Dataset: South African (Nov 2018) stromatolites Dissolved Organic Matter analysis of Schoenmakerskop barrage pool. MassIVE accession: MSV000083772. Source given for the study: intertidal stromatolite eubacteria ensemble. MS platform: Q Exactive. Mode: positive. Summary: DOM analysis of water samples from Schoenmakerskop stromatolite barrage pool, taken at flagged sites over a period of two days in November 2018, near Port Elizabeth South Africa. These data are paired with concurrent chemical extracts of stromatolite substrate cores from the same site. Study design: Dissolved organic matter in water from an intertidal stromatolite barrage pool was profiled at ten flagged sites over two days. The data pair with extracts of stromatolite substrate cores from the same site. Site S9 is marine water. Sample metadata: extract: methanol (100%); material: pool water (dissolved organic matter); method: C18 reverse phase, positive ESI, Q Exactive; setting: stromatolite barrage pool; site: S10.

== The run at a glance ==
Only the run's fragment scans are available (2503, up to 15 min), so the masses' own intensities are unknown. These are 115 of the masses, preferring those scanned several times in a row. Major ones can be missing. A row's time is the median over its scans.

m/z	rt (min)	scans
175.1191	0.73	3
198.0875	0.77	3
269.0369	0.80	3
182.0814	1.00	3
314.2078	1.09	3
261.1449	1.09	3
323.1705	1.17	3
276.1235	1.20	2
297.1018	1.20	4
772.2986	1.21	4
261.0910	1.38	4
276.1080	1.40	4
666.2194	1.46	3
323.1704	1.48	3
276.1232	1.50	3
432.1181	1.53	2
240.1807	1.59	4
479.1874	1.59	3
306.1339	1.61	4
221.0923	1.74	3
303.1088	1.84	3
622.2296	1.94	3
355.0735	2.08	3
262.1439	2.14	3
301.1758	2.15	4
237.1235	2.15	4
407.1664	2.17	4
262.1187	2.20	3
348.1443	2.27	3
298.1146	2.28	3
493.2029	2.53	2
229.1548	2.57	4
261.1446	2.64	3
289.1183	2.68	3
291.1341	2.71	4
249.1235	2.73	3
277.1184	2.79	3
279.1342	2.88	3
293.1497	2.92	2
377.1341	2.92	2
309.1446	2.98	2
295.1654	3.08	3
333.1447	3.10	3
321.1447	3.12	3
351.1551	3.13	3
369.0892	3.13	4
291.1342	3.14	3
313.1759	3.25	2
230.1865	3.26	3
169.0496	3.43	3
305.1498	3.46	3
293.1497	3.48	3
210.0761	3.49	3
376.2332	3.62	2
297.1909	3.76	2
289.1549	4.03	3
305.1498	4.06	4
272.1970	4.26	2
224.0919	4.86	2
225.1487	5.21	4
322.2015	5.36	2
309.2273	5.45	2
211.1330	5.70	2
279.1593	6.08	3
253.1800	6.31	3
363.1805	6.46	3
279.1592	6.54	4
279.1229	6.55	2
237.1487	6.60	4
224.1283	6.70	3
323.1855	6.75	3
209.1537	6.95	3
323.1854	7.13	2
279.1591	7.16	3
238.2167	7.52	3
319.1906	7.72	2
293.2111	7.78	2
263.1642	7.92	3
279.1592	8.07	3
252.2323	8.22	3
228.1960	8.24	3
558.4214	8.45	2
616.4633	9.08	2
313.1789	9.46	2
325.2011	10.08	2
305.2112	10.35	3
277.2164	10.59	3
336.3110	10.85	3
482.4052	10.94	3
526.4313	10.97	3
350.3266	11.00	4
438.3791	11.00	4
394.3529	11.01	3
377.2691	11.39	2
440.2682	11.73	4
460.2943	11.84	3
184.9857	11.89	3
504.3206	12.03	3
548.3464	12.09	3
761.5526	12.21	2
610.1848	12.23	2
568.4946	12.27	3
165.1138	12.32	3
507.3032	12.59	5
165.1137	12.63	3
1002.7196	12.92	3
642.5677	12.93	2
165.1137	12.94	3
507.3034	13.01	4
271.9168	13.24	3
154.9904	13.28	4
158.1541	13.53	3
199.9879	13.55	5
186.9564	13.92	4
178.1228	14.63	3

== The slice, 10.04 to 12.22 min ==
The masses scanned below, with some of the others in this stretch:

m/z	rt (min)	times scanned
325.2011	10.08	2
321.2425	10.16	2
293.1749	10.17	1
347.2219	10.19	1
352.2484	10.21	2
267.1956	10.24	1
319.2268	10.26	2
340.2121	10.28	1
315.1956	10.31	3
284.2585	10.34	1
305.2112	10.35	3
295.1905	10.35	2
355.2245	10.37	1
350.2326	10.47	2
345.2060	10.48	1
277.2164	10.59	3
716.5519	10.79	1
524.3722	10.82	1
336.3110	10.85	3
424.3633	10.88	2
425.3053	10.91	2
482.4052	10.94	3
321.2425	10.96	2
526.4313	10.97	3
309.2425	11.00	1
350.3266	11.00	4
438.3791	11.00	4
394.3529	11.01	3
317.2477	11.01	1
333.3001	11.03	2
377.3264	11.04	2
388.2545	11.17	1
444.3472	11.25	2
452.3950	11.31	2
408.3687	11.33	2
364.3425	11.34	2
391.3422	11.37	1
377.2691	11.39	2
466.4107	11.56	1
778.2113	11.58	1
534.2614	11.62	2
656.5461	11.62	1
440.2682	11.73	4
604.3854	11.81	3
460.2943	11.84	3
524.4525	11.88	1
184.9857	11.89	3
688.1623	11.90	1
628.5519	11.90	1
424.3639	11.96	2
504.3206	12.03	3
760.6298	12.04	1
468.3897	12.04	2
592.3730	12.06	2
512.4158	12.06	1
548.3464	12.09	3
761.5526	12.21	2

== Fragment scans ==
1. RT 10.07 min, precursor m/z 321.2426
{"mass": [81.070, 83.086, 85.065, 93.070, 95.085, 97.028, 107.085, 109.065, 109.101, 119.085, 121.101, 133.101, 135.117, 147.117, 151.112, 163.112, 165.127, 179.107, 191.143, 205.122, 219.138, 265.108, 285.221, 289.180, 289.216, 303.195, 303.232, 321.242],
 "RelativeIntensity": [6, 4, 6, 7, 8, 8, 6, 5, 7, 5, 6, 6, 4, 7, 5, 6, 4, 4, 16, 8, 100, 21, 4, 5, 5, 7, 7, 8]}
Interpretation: Fragment formulas: 219.138 C14H19O2+, 191.143 C13H19O+, 97.028 C5H5O2+. The ion is C20H33O3+. (p = 1.00)

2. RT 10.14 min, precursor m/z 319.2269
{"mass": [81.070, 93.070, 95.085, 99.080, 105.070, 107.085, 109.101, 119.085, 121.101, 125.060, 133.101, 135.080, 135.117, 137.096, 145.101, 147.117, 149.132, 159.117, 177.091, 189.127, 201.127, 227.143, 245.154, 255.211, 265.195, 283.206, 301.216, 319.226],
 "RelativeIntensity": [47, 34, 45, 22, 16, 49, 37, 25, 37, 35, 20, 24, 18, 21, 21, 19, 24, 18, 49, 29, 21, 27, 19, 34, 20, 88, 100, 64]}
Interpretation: Assigned ions: 301.216 C20H29O2+, 283.206 C20H27O+, 177.091 C11H13O2+, 107.085 C8H11+. The ion is C20H31O3+. (p = 1.00)

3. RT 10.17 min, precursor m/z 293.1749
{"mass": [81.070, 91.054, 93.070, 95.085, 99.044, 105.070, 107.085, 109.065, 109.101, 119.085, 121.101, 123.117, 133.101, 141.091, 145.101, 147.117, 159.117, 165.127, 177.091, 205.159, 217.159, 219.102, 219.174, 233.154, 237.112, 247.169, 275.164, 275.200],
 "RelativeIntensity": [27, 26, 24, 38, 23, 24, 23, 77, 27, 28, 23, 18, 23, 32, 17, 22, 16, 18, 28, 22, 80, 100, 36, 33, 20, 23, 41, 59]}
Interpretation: Fragment formulas: 275.164 C17H23O3+, 219.102 C13H15O3+, 217.159 C15H21O+, 109.065 C7H9O+. The ion is C17H25O4+. (p = 0.98)

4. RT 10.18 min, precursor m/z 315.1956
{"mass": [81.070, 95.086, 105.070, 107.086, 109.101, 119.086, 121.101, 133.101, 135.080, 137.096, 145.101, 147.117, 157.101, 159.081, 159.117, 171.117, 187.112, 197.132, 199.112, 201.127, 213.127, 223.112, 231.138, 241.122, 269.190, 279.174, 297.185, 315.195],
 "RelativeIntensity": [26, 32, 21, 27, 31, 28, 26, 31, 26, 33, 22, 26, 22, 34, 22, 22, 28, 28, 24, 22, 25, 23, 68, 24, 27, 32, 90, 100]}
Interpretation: Fragments: 297.185 C20H25O2+, 159.081 C11H11O+, 137.096 C9H13O+, 95.086 C7H11+. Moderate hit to 4-Oxoretinoic acid, CC(C=CC1=C(C)C(=O)CCC1(C)C)=CC=CC(C)=CC(=O)O; C20H26O3 as [M+H]+. The formula is firmer than the structure.

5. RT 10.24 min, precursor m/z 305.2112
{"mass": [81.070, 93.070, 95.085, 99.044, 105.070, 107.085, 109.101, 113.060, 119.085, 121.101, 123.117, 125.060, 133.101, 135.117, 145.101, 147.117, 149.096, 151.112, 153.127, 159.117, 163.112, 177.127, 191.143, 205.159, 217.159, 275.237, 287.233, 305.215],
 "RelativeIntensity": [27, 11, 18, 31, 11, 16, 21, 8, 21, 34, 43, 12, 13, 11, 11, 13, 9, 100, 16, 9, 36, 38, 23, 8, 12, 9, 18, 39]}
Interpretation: Assigned ions: 177.127 C12H17O+, 151.112 C10H15O+, 123.117 C9H15+. The ion is C19H29O3+. (p = 1.00)

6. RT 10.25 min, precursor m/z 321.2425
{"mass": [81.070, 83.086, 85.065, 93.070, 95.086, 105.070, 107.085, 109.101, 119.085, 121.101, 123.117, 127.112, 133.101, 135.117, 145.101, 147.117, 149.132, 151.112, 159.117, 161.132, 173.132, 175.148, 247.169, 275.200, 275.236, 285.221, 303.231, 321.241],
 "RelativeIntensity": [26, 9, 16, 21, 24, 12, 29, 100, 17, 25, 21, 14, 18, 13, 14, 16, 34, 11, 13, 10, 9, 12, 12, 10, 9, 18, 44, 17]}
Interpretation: Fragment formulas: 303.231 C20H31O2+, 149.132 C11H17+, 109.101 C8H13+. C20H33O3+; most likely C20H32O3 as [M+H]+. No structure assigned. (p = 0.83) Class: Prenol lipids.

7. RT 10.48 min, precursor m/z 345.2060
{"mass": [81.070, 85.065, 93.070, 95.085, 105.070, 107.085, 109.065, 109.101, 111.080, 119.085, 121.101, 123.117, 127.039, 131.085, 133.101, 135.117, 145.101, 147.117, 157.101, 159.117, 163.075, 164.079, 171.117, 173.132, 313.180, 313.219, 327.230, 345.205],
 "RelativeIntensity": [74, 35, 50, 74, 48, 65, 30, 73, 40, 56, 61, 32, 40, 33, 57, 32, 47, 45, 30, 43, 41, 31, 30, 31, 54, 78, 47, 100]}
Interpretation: Precursor loses CH4O to 313.180. Fragment formulas: 109.101 C8H13+, 107.085 C8H11+, 95.085 C7H11+, 81.070 C6H9+. The ion is C21H29O4+. (p = 1.00)

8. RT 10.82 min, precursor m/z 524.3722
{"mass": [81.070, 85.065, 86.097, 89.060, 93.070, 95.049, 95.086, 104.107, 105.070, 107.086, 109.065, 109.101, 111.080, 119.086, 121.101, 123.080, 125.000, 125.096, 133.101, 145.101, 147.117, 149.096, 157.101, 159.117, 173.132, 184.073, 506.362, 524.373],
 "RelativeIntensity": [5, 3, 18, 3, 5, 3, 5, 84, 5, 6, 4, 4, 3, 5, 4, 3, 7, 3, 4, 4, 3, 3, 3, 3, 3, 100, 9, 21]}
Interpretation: Fragments: 184.073 C5H15NO4P+, 104.107 C5H14NO+, 86.097 C5H12N+. lysophosphatidylcholine; LPC 18:0; C26H54NO7P; [M+H]+.

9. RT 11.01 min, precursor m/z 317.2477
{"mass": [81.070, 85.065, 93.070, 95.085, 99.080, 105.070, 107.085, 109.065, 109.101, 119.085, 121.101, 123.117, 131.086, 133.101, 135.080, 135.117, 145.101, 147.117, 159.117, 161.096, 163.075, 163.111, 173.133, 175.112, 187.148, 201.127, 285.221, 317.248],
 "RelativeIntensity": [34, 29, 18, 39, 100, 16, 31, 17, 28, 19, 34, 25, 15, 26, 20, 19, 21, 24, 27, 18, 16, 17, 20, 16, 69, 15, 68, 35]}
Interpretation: Precursor loses CH4O to 285.221. Fragments: 187.148 C14H19+, 99.080 C6H11O+. C21H33O2+; most likely C21H32O2 as [M+H]+. No structure assigned. (p = 0.73).
Ranked candidates for C21H32O2 [M+H]+:
  COCC1=C2CC3(C)CCC(C(C)C)=C3CC(=O)C(C)C2CC1, p=0.10
  not listed, p=0.90

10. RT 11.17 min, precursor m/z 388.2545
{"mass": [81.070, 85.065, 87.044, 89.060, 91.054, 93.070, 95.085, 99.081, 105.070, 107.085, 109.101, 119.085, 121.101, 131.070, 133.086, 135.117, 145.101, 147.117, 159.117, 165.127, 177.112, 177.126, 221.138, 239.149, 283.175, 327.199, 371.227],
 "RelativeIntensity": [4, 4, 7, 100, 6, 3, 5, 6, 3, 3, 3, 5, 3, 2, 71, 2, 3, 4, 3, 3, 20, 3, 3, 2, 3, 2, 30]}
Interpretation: Precursor loses NH3 to 371.227. Assigned product ions: 133.086 C6H13O3+, 89.060 C4H9O2+. Likely Octaethylene glycol, OCCOCCOCCOCCOCCOCCOCCOCCO (C16H34O9, [M+NH4]+). (p = 0.88). Class: Organooxygen compounds.
Ranked candidates for C16H34O9 [M+NH4]+:
  Octaethylene glycol, OCCOCCOCCOCCOCCOCCOCCOCCO, p=0.88
  not listed, p=0.12

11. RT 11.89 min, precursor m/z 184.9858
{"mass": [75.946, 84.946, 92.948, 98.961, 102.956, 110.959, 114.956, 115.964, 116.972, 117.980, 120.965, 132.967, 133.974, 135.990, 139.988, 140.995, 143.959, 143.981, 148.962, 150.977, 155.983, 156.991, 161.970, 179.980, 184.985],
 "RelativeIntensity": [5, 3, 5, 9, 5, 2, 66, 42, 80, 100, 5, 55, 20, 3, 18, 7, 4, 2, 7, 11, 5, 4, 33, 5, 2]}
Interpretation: Reads as inorganic or metal-containing ion. (p = 0.80)

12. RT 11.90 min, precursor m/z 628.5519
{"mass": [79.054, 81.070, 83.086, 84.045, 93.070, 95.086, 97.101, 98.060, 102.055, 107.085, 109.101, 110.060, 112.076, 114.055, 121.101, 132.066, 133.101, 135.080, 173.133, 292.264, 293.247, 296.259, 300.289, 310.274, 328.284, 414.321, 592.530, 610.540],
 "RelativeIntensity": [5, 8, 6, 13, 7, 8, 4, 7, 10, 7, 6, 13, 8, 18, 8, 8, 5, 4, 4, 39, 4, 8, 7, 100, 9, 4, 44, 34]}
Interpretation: Precursor loses H2O to 610.540, 2 H2O to 592.530. Fragments: 610.540 C37H72NO5+, 592.530 C37H70NO4+, 310.274 C19H36NO2+, 292.264 C19H34NO+. Tentatively the lipid Cer 37:1;O5 (C37H73NO6, [M+H]+). (p = 0.78)

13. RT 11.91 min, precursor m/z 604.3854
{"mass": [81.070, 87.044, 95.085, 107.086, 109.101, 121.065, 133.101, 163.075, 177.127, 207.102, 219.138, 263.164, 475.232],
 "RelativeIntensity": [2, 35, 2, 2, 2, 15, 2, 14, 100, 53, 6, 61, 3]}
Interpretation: Fragments: 263.164 C16H23O3+, 177.127 C12H17O+. Likely Cc1cc(CCC(=O)OCCOCCOCCOC(=O)CCc2cc(C)c(O)c(C(C)(C)C)c2)cc(C(C)(C)C)c1O (C34H50O8, [M+NH4]+). (p = 0.84). Class: Benzene and substituted derivatives.
Ranked candidates for C34H50O8 [M+NH4]+:
  Cc1cc(CCC(=O)OCCOCCOCCOC(=O)CCc2cc(C)c(O)c(C(C)(C)C)c2)cc(C(C)(C)C)c1O, p=0.84
  not listed, p=0.16

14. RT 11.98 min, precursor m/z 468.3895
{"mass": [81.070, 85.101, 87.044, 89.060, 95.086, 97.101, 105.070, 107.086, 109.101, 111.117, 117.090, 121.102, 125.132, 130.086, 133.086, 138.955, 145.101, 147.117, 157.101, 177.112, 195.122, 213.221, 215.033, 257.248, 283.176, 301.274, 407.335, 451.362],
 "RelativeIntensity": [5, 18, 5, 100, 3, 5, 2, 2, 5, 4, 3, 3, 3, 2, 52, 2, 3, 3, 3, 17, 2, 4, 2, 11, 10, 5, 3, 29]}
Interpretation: Precursor loses NH3 to 451.362. Peaks explained: 451.362 C24H51O7+, 283.176 C12H27O7+, 257.248 C16H33O2+, 85.101 C6H13+. C24H54NO7+; most likely C24H50O7 as [M+NH4]+. No structure assigned. (p = 0.80). Class: Organooxygen compounds.
Ranked candidates for C24H50O7 [M+NH4]+:
  Hexaethylene glycol monododecyl ether, CCCCCCCCCCCCOCCOCCOCCOCCOCCOCCO, p=0.20
  CCCCCCCCCCC(C)OCCOCCOCCOCCOCCOCCO (in silico), p=0.05
  not listed, p=0.75

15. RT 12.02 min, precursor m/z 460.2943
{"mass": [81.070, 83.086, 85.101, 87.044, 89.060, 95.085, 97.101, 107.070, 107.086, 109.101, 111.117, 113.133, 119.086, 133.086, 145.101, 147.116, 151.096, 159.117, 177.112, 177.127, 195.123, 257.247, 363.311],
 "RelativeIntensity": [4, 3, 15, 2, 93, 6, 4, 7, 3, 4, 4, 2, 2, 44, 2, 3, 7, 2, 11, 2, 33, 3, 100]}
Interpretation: Fragments: 363.311 C20H43O5+, 133.086 C6H13O3+, 89.060 C4H9O2+. Likely CCCCCCCCCCCCOCCOCCOCCOCCOS(=O)(=O)O or a close isomer (C20H42O8S, [M+NH4]+). (p = 0.75) Class: Organic sulfuric acids and derivatives.

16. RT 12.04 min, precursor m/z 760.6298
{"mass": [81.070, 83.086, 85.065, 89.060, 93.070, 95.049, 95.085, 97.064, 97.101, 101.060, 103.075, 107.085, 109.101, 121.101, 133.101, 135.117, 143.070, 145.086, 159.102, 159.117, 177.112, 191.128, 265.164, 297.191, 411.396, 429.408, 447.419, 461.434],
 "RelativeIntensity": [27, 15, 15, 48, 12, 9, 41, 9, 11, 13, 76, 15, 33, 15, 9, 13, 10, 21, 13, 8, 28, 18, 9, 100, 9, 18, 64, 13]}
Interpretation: Assigned product ions: 297.191 C13H29O7+, 103.075 C5H11O2+. Best ion formula, uncertain: C43H86NO9+. (p = 0.63)

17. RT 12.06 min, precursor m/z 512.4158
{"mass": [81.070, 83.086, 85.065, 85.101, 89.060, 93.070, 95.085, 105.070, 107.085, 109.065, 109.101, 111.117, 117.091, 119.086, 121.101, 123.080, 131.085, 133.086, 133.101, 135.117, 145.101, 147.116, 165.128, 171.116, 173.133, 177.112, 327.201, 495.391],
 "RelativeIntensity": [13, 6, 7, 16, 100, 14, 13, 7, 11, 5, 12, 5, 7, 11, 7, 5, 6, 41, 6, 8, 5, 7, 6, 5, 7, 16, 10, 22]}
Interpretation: C26H58NO8+; most likely C26H54O8 as [M+NH4]+. No structure assigned. (p = 0.90) Class: Organooxygen compounds.

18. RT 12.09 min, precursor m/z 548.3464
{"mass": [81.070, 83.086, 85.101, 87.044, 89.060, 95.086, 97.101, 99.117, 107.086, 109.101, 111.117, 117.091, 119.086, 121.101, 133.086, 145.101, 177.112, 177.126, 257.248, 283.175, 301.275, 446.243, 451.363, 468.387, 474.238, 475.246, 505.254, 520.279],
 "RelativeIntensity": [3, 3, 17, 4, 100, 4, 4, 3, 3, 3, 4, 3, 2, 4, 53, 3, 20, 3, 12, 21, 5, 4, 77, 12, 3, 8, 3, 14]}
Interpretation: Fragment formulas: 451.363 C24H51O7+, 283.175 C12H27O7+, 177.112 C8H17O4+, 133.086 C6H13O3+, 89.060 C4H9O2+, 85.101 C6H13+. [M+NH4]+ of C24H50O10S; a weak lead is CCCCCCCCCCCCOCCOCCOCCOCCOCCOCCOS(=O)(=O)O or something close to it. (p = 0.69) Class: Organic sulfuric acids and derivatives.

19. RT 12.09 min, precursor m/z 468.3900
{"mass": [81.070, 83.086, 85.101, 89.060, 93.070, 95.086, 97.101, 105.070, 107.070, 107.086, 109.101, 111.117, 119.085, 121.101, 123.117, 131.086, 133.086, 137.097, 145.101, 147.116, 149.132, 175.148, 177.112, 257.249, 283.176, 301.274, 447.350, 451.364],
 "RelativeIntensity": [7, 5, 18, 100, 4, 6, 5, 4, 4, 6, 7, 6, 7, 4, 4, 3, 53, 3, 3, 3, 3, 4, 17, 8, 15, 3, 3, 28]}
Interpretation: Precursor loses NH3 to 451.364. Assigned product ions: 451.364 C24H51O7+, 283.176 C12H27O7+, 109.101 C8H13+, 85.101 C6H13+. C24H54NO7+; most likely C24H50O7 as [M+NH4]+. No structure assigned. (p = 0.78). Class: Organooxygen compounds.
Ranked candidates for C24H50O7 [M+NH4]+:
  Hexaethylene glycol monododecyl ether, CCCCCCCCCCCCOCCOCCOCCOCCOCCOCCO, p=0.20
  CCCCCCCCCCC(C)OCCOCCOCCOCCOCCOCCO (in silico), p=0.05
  not listed, p=0.75

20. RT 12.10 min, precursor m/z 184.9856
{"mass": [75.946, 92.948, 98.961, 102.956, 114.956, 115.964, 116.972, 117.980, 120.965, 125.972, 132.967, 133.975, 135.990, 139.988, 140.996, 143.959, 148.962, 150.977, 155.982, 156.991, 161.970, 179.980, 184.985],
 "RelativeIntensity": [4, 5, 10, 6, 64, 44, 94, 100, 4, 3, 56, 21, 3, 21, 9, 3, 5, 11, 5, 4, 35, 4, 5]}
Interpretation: Reads as inorganic or metal-containing ion. (p = 0.80)

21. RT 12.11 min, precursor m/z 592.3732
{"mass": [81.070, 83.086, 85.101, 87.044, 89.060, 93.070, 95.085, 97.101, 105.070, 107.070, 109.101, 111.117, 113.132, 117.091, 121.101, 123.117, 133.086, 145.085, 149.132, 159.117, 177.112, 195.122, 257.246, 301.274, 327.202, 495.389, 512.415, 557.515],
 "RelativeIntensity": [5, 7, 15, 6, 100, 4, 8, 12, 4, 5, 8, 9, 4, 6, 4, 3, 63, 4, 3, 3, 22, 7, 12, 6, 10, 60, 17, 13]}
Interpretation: Precursor loses SO3 to 512.415. Peaks explained: 133.086 C6H13O3+, 89.060 C4H9O2+. [M+NH4]+ of C26H54O11S; a weak lead is CCCCCCCCCCCCOCCOCCOCCOCCOCCOCCOCCOS(=O)(=O)O or something close to it. (p = 0.55) Class: Organic sulfuric acids and derivatives.

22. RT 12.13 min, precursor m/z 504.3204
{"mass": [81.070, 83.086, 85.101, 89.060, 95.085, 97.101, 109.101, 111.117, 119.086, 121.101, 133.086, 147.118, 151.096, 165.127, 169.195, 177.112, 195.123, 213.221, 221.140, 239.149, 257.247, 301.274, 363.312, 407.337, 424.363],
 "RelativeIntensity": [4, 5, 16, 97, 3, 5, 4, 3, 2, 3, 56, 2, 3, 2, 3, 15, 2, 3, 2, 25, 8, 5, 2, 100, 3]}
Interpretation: Fragment formulas: 407.337 C22H47O6+, 89.060 C4H9O2+. Likely C12-alkyl-5-ethoxy-sulfate, CCCCCCCCCCCCOCCOCCOCCOCCOCCOS(=O)(=O)O or a close isomer (C22H46O9S, [M+NH4]+). (p = 0.74) Class: Organic sulfuric acids and derivatives.

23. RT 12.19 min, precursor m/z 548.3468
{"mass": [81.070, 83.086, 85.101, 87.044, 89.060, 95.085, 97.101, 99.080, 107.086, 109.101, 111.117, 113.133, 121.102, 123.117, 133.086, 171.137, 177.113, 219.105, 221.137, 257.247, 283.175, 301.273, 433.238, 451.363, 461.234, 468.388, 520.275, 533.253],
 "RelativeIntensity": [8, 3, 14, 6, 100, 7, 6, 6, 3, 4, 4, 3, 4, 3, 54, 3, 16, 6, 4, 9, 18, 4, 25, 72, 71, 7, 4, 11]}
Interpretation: Peaks explained: 451.363 C24H51O7+, 283.175 C12H27O7+, 177.113 C8H17O4+, 133.086 C6H13O3+, 89.060 C4H9O2+, 85.101 C6H13+. [M+NH4]+ of C24H50O10S; a weak lead is CCCCCCCCCCCCOCCOCCOCCOCCOCCOCCOS(=O)(=O)O or something close to it. (p = 0.66) Class: Organic sulfuric acids and derivatives.

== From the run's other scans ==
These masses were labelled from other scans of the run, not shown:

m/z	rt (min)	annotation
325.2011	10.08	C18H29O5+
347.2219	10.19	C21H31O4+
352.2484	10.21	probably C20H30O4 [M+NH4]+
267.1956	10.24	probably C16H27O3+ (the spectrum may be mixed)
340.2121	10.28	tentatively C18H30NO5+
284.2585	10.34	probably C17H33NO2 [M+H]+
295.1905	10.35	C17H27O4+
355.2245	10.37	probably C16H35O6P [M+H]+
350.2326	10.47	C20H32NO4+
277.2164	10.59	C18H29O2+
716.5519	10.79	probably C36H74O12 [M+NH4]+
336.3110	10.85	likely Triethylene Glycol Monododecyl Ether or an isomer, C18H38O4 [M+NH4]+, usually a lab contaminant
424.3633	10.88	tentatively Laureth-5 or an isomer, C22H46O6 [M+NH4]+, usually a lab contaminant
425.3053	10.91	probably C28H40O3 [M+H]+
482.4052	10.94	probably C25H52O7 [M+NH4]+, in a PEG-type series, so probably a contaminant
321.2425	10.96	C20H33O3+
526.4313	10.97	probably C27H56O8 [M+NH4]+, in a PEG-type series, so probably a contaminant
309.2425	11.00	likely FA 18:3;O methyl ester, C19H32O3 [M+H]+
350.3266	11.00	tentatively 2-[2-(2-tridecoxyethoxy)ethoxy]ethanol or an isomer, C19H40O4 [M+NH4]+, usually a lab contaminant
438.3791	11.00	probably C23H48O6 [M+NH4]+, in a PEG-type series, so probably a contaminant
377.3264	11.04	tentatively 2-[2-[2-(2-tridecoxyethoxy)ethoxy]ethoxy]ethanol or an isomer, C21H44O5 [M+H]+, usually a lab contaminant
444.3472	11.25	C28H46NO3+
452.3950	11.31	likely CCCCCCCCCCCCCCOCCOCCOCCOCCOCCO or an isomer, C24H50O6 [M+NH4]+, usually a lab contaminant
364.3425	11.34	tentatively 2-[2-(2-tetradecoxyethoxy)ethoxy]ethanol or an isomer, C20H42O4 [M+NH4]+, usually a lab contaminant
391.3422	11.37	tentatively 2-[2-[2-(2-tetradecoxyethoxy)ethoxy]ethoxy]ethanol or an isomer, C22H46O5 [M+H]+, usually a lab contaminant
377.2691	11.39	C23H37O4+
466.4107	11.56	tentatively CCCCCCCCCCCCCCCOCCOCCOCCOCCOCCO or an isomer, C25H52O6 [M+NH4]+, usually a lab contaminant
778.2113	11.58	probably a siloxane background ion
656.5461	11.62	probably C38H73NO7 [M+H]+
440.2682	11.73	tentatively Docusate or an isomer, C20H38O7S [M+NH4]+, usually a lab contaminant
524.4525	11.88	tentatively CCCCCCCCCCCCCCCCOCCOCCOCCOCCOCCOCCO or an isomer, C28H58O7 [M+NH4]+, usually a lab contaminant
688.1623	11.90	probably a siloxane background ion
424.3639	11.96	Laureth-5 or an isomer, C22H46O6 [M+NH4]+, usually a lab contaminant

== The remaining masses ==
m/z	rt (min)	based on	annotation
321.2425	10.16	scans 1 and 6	probably C20H32O3 [M+H]+
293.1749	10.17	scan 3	C17H25O4+
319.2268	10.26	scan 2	C20H31O3+
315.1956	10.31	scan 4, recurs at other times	tentatively 4-Oxoretinoic acid or an isomer, C20H26O3 [M+H]+ (perhaps background, or a peak's tail)
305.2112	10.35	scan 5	C19H29O3+
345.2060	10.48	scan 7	C21H29O4+
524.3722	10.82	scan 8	LPC 18:0, C26H54NO7P [M+H]+
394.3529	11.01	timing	probably [M+NH4]+ of the molecule that gives 377.3264 (C21H44O5), usually a lab contaminant
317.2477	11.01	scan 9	probably C21H32O2 [M+H]+
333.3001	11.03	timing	probably [M+H]+ of the molecule that gives 350.3266 (tentatively 2-[2-(2-tridecoxyethoxy)ethoxy]ethanol or an isomer), usually a lab contaminant
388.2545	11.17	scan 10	likely Octaethylene glycol, C16H34O9 [M+NH4]+, usually a lab contaminant
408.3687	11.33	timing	probably [M+NH4]+ of the molecule that gives 391.3422 (C22H46O5), usually a lab contaminant
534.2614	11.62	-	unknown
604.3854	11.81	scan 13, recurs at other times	likely Cc1cc(CCC(=O)OCCOCCOCCOC(=O)CCc2cc(C)c(O)c(C(C)(C)C)c2)cc(C(C)(C)C)c1O, C34H50O8 [M+NH4]+, usually a lab contaminant (perhaps background, or a peak's tail)
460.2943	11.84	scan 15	likely CCCCCCCCCCCCOCCOCCOCCOCCOS(=O)(=O)O or an isomer, C20H42O8S [M+NH4]+, usually a lab contaminant
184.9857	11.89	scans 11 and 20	probably an inorganic or metal-containing ion
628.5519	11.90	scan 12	tentatively Cer 37:1;O5, C37H73NO6 [M+H]+
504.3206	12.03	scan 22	likely C12-alkyl-5-ethoxy-sulfate or an isomer, C22H46O9S [M+NH4]+, usually a lab contaminant
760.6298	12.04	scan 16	tentatively C43H86NO9+
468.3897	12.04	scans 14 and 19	probably C24H50O7 [M+NH4]+, in a PEG-type series, so probably a contaminant
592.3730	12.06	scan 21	tentatively CCCCCCCCCCCCOCCOCCOCCOCCOCCOCCOCCOS(=O)(=O)O or an isomer, C26H54O11S [M+NH4]+, usually a lab contaminant
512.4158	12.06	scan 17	probably C26H54O8 [M+NH4]+, in a PEG-type series, so probably a contaminant
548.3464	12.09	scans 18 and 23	tentatively CCCCCCCCCCCCOCCOCCOCCOCCOCCOCCOS(=O)(=O)O or an isomer, C24H50O10S [M+NH4]+, usually a lab contaminant
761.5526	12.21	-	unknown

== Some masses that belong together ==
- At 11.00 min, 2 masses probably come from one molecule, tentatively 2-[2-(2-tridecoxyethoxy)ethoxy]ethanol or an isomer (C19H40O4), usually a lab contaminant: 350.3266 [M+NH4]+ and 333.3001 [M+H]+.
- At 11.04 min, 2 masses probably come from one molecule, tentatively 2-[2-[2-(2-tridecoxyethoxy)ethoxy]ethoxy]ethanol or an isomer (C21H44O5), usually a lab contaminant: 377.3264 [M+H]+ and 394.3529 [M+NH4]+.
- At 11.37 min, 2 masses probably come from one molecule, tentatively 2-[2-[2-(2-tetradecoxyethoxy)ethoxy]ethoxy]ethanol or an isomer (C22H46O5), usually a lab contaminant: 391.3422 [M+H]+ and 408.3687 [M+NH4]+.